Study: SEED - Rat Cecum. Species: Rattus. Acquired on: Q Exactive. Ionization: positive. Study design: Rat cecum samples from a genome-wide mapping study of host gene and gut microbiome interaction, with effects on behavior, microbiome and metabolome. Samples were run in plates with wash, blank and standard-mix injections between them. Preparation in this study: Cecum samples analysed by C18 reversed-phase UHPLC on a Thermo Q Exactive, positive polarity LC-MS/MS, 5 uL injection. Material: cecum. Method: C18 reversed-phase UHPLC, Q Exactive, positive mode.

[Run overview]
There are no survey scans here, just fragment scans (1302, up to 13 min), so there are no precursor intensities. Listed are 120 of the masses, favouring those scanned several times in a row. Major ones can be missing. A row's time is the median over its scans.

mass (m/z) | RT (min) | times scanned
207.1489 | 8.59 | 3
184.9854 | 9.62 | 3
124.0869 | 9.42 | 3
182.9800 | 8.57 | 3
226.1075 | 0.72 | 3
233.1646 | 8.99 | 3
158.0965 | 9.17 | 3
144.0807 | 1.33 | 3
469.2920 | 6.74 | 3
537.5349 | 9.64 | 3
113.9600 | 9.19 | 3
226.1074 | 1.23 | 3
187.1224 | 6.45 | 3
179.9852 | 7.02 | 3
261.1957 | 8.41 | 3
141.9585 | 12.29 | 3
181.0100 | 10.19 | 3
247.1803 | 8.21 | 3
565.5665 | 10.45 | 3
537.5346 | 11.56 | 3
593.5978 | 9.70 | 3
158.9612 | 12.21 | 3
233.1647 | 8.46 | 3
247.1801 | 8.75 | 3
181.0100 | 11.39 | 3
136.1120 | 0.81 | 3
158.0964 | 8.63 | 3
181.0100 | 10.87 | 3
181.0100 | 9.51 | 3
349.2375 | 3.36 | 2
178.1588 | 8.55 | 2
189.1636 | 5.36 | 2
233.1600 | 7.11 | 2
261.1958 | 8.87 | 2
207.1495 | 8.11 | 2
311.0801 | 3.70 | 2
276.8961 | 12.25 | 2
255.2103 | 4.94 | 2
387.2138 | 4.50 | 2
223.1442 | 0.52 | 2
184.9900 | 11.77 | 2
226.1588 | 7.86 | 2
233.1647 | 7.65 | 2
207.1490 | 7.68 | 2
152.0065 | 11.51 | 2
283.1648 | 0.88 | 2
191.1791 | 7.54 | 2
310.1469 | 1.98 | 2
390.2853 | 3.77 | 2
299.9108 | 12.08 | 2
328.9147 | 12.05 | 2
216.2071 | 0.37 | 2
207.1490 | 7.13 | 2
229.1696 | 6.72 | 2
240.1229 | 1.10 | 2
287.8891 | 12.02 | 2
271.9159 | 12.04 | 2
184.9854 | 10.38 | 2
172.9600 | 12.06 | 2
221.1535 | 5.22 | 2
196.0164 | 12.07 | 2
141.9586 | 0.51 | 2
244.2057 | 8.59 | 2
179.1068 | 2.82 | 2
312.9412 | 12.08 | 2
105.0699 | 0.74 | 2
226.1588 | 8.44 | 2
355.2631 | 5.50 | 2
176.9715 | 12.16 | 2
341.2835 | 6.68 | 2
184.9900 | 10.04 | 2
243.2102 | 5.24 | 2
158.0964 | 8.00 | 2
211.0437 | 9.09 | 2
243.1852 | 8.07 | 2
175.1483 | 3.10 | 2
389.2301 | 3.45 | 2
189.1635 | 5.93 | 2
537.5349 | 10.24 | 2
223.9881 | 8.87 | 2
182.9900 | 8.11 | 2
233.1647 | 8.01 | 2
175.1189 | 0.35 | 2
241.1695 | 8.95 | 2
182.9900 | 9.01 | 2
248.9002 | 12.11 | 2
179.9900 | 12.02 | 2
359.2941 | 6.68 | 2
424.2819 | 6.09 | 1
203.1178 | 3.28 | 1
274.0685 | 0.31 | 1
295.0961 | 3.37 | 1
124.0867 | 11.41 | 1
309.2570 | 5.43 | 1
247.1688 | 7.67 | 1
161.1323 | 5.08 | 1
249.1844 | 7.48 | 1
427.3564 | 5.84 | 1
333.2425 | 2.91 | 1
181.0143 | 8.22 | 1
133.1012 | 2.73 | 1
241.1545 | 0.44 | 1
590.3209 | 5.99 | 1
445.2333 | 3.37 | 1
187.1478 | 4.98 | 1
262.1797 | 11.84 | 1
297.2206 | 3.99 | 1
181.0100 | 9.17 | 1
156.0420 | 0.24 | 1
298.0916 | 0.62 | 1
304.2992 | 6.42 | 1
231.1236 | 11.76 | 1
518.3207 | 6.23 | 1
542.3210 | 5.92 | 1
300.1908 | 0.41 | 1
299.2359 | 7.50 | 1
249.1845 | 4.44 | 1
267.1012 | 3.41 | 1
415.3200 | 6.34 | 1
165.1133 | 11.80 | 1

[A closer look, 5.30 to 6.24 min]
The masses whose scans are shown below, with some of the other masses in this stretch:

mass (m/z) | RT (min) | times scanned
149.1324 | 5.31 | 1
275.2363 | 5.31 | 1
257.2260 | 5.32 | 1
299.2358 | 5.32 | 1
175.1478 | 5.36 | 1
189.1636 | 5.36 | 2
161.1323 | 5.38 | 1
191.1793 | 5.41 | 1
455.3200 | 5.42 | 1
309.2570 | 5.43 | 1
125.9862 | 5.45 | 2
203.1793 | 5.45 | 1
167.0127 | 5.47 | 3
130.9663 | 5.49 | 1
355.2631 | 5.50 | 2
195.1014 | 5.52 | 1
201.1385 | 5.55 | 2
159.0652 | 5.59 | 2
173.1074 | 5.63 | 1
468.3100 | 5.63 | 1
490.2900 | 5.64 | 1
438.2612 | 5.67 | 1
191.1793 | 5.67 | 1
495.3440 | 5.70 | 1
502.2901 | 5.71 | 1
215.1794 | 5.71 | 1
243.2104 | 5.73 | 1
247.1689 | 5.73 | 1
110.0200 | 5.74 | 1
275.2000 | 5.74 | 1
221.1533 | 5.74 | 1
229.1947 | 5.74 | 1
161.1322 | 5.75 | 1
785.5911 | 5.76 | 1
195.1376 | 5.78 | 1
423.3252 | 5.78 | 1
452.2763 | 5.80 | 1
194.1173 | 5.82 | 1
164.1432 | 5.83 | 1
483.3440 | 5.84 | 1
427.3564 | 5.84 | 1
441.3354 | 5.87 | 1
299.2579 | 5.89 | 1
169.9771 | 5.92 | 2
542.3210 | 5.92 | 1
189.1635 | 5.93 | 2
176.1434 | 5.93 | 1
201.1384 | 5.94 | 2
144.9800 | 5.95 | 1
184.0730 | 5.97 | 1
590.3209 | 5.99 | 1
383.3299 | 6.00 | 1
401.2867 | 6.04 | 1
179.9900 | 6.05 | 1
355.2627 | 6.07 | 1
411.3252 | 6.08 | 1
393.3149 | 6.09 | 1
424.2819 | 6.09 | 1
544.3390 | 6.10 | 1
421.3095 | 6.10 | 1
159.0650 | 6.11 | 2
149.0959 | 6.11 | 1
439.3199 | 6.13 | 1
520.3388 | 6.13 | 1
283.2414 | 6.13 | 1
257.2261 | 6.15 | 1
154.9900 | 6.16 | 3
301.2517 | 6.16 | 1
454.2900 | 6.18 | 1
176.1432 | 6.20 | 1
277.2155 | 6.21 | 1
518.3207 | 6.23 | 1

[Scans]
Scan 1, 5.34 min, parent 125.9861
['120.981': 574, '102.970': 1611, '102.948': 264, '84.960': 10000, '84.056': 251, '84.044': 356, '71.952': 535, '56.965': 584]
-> Probably not a sample metabolite as such: calcium adduct ion, CaC3H4NO2+.

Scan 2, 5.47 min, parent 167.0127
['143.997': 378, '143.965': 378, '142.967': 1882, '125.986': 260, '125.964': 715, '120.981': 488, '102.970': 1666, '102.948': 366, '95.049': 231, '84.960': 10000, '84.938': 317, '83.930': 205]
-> Likely inorganic or metal-containing ion.

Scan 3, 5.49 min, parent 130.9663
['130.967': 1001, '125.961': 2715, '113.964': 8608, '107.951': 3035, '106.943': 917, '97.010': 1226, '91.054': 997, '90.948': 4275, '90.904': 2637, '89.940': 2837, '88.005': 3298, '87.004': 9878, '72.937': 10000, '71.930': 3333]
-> Likely inorganic or metal-containing ion.

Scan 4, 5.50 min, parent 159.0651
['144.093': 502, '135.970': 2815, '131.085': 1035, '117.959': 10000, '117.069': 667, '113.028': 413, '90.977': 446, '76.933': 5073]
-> Likely inorganic or metal-containing ion.

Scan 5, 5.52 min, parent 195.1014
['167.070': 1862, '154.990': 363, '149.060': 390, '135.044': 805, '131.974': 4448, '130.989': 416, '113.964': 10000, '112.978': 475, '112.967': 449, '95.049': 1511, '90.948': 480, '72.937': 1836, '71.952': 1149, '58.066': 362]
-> Ion C11H15O3+, likely [M+H]+ of C11H14O3; structure open. Much of the strong signal is not assigned to this ion.

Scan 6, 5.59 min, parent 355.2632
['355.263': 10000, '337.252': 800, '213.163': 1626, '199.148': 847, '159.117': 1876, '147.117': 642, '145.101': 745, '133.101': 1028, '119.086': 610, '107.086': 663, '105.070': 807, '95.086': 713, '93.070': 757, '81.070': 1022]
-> The ion is C24H35O2+. Likely class: Steroids and steroid derivatives.
Peaks:
- m/z 81.070 C6H9+
- m/z 93.070 C7H9+
- m/z 95.086 C7H11+
- m/z 105.070 C8H9+
- m/z 107.086 C8H11+
- m/z 119.086 C9H11+
- m/z 133.101 C10H13+
- m/z 145.101 C11H13+
- m/z 147.117 C11H15+
- m/z 159.117 C12H15+
- m/z 199.148 C15H19+
- m/z 213.163 C16H21+
- m/z 337.252 C24H33O+
- m/z 355.263 C24H35O2+ (precursor)

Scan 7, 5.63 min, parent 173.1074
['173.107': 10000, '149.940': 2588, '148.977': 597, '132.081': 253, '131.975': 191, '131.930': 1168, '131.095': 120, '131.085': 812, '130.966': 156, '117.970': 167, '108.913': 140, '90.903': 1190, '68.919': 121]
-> Likely inorganic or metal-containing ion. This scan alone may not settle the call.

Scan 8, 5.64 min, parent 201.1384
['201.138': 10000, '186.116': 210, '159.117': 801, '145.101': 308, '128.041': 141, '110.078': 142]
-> Ion C13H17N2+, likely [M+H]+ of C13H16N2; structure open.
Possible structures for C13H16N2 [M+H]+ (probability):
- C=NC=NC1=C(C)C=CCC=CC=CC1, p=0.27
- CC1=CC=C2N=C(C)C=CC(=N1)C2(C)C, p=0.16
- 3-ethyl-2,4-dimethyl-5-(1H-pyrrol-2-ylmethylidene)pyrrole, CCC1=C(C)C(=Cc2ccc[nH]2)N=C1C, p=0.03
- not listed, p=0.54
Peaks:
- m/z 145.101 C11H13+
- m/z 159.117 C12H15+
- m/z 186.116 C12H14N2+•
- m/z 201.138 C13H17N2+ (precursor)

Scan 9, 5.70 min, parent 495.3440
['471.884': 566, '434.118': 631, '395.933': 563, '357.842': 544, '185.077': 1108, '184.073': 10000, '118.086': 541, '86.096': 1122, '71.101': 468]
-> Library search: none. No formula scored well. Fragments with one fitting formula: 118.086 C5H12NO2+, 86.096 C5H12N+.

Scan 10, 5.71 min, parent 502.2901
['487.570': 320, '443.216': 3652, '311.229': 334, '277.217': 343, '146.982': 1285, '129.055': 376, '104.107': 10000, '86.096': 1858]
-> Ion C23H46NNaO7P+, likely [M+Na]+ of C23H46NO7P; structure open.
Peaks:
- m/z 86.096 C5H12N+
- m/z 104.107 C5H14NO+
- m/z 146.982 C2H5NaO4P+
- m/z 443.216 C20H37NaO7P+

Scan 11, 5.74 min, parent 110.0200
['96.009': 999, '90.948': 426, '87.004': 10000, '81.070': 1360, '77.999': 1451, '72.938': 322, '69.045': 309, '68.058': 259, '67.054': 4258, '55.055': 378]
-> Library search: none. No formula scored well.

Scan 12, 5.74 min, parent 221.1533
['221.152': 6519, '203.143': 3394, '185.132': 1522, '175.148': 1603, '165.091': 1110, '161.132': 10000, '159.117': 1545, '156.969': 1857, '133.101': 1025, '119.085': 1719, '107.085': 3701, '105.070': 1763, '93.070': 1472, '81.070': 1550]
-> Ion C14H21O2+, likely [M+H]+ of C14H20O2; structure open.
Peaks:
- m/z 81.070 C6H9+
- m/z 93.070 C7H9+
- m/z 105.070 C8H9+
- m/z 107.085 C8H11+
- m/z 119.085 C9H11+
- m/z 133.101 C10H13+
- m/z 159.117 C12H15+
- m/z 161.132 C12H17+
- m/z 165.091 C10H13O2+
- m/z 175.148 C13H19+
- m/z 185.132 C14H17+
- m/z 203.143 C14H19O+
- m/z 221.152 C14H21O2+ (precursor)

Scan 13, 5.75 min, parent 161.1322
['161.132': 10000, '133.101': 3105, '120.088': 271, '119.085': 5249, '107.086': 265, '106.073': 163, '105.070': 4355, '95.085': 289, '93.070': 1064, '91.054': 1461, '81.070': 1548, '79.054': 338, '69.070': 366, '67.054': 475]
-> The ion is C12H17+.
Peaks:
- m/z 67.054 C5H7+
- m/z 69.070 C5H9+
- m/z 79.054 C6H7+
- m/z 81.070 C6H9+
- m/z 91.054 C7H7+
- m/z 93.070 C7H9+
- m/z 95.085 C7H11+
- m/z 105.070 C8H9+
- m/z 107.086 C8H11+
- m/z 119.085 C9H11+
- m/z 133.101 C10H13+
- m/z 161.132 C12H17+ (precursor)

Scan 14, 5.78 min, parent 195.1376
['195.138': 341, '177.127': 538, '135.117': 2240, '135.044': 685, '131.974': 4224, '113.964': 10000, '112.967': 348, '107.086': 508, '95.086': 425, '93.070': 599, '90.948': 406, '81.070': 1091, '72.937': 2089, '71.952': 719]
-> Ion C12H19O2+, likely [M+H]+ of C12H18O2; structure open. Much of the strong signal is not assigned to this ion.

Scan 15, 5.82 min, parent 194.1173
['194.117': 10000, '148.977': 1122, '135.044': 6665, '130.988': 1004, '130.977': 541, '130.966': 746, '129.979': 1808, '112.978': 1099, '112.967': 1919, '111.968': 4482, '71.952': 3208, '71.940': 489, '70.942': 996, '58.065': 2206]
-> Ion C11H16NO2+, likely [M]+ of C11H16NO2; structure open.

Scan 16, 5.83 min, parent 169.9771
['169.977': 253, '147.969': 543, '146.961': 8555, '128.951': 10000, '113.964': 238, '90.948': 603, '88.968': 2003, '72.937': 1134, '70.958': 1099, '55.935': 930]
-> Likely inorganic or metal-containing ion.

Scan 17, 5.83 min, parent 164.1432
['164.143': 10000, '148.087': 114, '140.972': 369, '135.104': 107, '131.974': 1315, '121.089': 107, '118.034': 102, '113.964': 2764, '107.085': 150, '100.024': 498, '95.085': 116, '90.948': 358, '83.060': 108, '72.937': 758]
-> Likely inorganic or metal-containing ion. This scan alone may not settle the call.

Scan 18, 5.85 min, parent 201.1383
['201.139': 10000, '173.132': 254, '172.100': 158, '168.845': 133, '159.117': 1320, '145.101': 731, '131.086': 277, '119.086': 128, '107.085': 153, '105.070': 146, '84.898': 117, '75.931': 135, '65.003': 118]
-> Ion C13H17N2+, likely [M+H]+ of C13H16N2; structure open.
Peaks:
- m/z 105.070 C8H9+
- m/z 107.085 C8H11+
- m/z 119.086 C9H11+
- m/z 131.086 C10H11+
- m/z 145.101 C11H13+
- m/z 159.117 C12H15+
- m/z 172.100 C11H12N2+•
- m/z 201.139 C13H17N2+ (precursor)

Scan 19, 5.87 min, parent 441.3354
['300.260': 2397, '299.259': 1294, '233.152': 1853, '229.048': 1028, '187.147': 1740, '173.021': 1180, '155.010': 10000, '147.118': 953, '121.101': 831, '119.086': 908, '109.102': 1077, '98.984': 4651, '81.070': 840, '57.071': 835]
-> The ion is C29H45O3+. This scan alone may not settle the call. Much of the strong signal is not assigned to this ion.

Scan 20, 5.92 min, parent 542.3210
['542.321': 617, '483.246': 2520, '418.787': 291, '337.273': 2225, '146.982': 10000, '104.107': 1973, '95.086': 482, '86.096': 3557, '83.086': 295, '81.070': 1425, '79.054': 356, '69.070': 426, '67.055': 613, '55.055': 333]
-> Probably LPC 18:2, C26H50NO7P, as [M+Na]+.
Peaks:
- m/z 67.055 C5H7+
- m/z 69.070 C5H9+
- m/z 81.070 C6H9+
- m/z 86.096 C5H12N+
- m/z 95.086 C7H11+
- m/z 104.107 C5H14NO+
- m/z 146.982 C2H5NaO4P+
- m/z 337.273 C21H37O3+
- m/z 483.246 C23H41NaO7P+
- m/z 542.321 C26H50NNaO7P+ (precursor)

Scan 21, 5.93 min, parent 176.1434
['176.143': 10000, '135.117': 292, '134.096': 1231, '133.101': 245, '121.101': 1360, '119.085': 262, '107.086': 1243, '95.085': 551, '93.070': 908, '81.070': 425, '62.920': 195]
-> The ion is C12H18N+.
Peaks:
- m/z 81.070 C6H9+
- m/z 93.070 C7H9+
- m/z 95.085 C7H11+
- m/z 107.086 C8H11+
- m/z 119.085 C9H11+
- m/z 121.101 C9H13+
- m/z 133.101 C10H13+
- m/z 134.096 C9H12N+
- m/z 135.117 C10H15+
- m/z 176.143 C12H18N+ (precursor)

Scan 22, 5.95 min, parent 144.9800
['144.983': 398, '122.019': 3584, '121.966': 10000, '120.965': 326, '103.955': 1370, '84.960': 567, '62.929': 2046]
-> Likely inorganic or metal-containing ion.

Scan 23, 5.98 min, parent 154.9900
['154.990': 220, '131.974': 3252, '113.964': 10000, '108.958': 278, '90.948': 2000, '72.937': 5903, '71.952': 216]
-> Likely inorganic or metal-containing ion.

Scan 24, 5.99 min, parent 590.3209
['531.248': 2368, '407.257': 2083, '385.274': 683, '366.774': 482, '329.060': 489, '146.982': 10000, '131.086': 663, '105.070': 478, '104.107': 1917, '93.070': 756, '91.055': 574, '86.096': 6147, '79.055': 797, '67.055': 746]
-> A weak lead: LPC 22:6, C30H50NO7P, [M+Na]+.
Peaks:
- m/z 67.055 C5H7+
- m/z 79.055 C6H7+
- m/z 86.096 C5H12N+
- m/z 91.055 C7H7+
- m/z 93.070 C7H9+
- m/z 104.107 C5H14NO+
- m/z 105.070 C8H9+
- m/z 131.086 C10H11+
- m/z 146.982 C2H5NaO4P+
- m/z 385.274 C25H37O3+
- m/z 407.257 C27H35O3+
- m/z 531.248 C27H41NaO7P+

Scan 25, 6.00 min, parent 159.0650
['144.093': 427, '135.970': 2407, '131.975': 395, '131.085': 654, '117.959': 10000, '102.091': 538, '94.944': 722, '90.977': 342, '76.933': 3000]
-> Likely inorganic or metal-containing ion.

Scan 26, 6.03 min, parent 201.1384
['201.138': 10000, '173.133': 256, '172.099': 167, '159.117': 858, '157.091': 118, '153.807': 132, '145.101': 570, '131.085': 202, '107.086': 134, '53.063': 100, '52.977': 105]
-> Ion C13H17N2+, likely [M+H]+ of C13H16N2; structure open.
Peaks:
- m/z 107.086 C8H11+
- m/z 131.085 C10H11+
- m/z 145.101 C11H13+
- m/z 159.117 C12H15+
- m/z 172.099 C11H12N2+•
- m/z 201.138 C13H17N2+ (precursor)

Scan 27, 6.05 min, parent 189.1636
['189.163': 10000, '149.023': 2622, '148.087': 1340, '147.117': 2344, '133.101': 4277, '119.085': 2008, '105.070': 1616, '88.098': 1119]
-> The ion is C14H21+.
Possible structures for C14H22O [M+H-H2O]+ (probability):
- C=C(C)C1CCC2(C)CCC(O)C=C2C1, p=0.05
- CC1=CC2(C=CC(C)O2)C(C(C)C)CC1, p=0.03
- 7,7-dimethyl-6-methylidenetricyclo[6.2.1.01,5]undecan-3-ol, C=C1C2CC(O)CC23CCC(C3)C1(C)C, p=0.03
- not listed, p=0.89
Peaks:
- m/z 105.070 C8H9+
- m/z 119.085 C9H11+
- m/z 133.101 C10H13+
- m/z 147.117 C11H15+
- m/z 189.163 C14H21+ (precursor)

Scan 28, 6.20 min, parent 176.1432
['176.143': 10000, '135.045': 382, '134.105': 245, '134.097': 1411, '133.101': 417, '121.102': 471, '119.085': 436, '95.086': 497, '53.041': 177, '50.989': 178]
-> The ion is C12H18N+.
Peaks:
- m/z 95.086 C7H11+
- m/z 119.085 C9H11+
- m/z 121.102 C9H13+
- m/z 133.101 C10H13+
- m/z 134.097 C9H12N+
- m/z 176.143 C12H18N+ (precursor)

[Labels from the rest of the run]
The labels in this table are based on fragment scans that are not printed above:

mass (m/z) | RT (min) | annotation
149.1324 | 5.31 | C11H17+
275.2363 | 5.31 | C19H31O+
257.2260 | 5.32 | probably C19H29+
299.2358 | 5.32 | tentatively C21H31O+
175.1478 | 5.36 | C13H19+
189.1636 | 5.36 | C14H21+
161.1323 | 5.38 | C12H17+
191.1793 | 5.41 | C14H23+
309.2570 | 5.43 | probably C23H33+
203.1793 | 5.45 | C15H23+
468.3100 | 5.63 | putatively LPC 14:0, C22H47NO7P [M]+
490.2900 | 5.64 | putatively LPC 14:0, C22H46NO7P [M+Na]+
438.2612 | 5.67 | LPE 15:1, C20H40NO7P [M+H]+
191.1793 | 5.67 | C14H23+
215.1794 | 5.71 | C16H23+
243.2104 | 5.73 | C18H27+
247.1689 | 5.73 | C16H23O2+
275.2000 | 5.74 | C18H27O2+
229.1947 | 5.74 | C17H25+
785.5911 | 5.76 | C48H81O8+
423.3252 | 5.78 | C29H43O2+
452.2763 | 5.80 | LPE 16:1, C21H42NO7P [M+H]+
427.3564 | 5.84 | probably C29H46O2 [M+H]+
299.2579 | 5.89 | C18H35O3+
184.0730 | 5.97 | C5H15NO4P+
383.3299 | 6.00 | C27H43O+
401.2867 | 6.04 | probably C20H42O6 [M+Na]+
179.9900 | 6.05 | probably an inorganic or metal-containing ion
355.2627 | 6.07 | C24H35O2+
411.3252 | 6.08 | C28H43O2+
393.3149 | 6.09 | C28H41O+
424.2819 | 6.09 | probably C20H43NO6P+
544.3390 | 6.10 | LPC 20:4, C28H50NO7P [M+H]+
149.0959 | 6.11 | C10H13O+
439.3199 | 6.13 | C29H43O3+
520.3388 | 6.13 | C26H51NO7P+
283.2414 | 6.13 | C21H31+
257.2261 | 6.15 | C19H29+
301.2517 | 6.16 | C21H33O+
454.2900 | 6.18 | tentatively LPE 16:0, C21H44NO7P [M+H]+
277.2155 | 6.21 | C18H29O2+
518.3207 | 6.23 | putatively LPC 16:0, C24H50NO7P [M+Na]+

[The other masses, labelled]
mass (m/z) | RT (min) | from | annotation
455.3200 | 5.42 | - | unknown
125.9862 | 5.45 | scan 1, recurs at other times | probably a calcium adduct ion (perhaps background, or a peak's tail)
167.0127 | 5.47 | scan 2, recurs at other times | probably an inorganic or metal-containing ion (perhaps background, or a peak's tail)
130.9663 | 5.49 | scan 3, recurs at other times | probably an inorganic or metal-containing ion (perhaps background, or a peak's tail)
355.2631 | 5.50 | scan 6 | C24H35O2+
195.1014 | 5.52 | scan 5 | probably C11H14O3 [M+H]+ (the spectrum may be mixed)
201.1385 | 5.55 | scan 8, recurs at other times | probably C13H16N2 [M+H]+ (perhaps background, or a peak's tail)
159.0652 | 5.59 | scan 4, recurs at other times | probably an inorganic or metal-containing ion (perhaps background, or a peak's tail)
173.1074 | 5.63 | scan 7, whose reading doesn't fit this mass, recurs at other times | unknown (perhaps background, or a peak's tail)
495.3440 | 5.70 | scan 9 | unknown
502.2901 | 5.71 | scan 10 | probably C23H46NO7P [M+Na]+
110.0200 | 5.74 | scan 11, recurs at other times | unknown (perhaps background, or a peak's tail)
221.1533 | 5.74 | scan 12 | probably C14H20O2 [M+H]+
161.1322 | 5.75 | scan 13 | C12H17+
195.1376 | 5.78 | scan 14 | probably C12H18O2 [M+H]+ (the spectrum may be mixed)
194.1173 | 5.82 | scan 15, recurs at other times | probably C11H16NO2 [M]+ (perhaps background, or a peak's tail)
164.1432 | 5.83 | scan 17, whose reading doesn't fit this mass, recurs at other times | unknown (perhaps background, or a peak's tail)
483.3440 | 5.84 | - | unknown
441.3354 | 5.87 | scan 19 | probably C29H45O3+ (the spectrum may be mixed)
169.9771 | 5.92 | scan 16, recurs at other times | probably an inorganic or metal-containing ion (perhaps background, or a peak's tail)
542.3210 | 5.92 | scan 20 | likely LPC 18:2, C26H50NO7P [M+Na]+
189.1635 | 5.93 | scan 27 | C14H21+
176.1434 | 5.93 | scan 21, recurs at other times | C12H18N+ (perhaps background, or a peak's tail)
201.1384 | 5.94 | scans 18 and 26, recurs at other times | probably C13H16N2 [M+H]+ (perhaps background, or a peak's tail)
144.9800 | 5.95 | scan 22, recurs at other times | probably an inorganic or metal-containing ion (perhaps background, or a peak's tail)
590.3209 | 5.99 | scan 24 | tentatively LPC 22:6, C30H50NO7P [M+Na]+
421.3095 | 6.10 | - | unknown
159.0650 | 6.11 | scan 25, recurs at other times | probably an inorganic or metal-containing ion (perhaps background, or a peak's tail)
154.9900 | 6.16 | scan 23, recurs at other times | probably an inorganic or metal-containing ion (perhaps background, or a peak's tail)
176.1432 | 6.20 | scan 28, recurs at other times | C12H18N+ (perhaps background, or a peak's tail)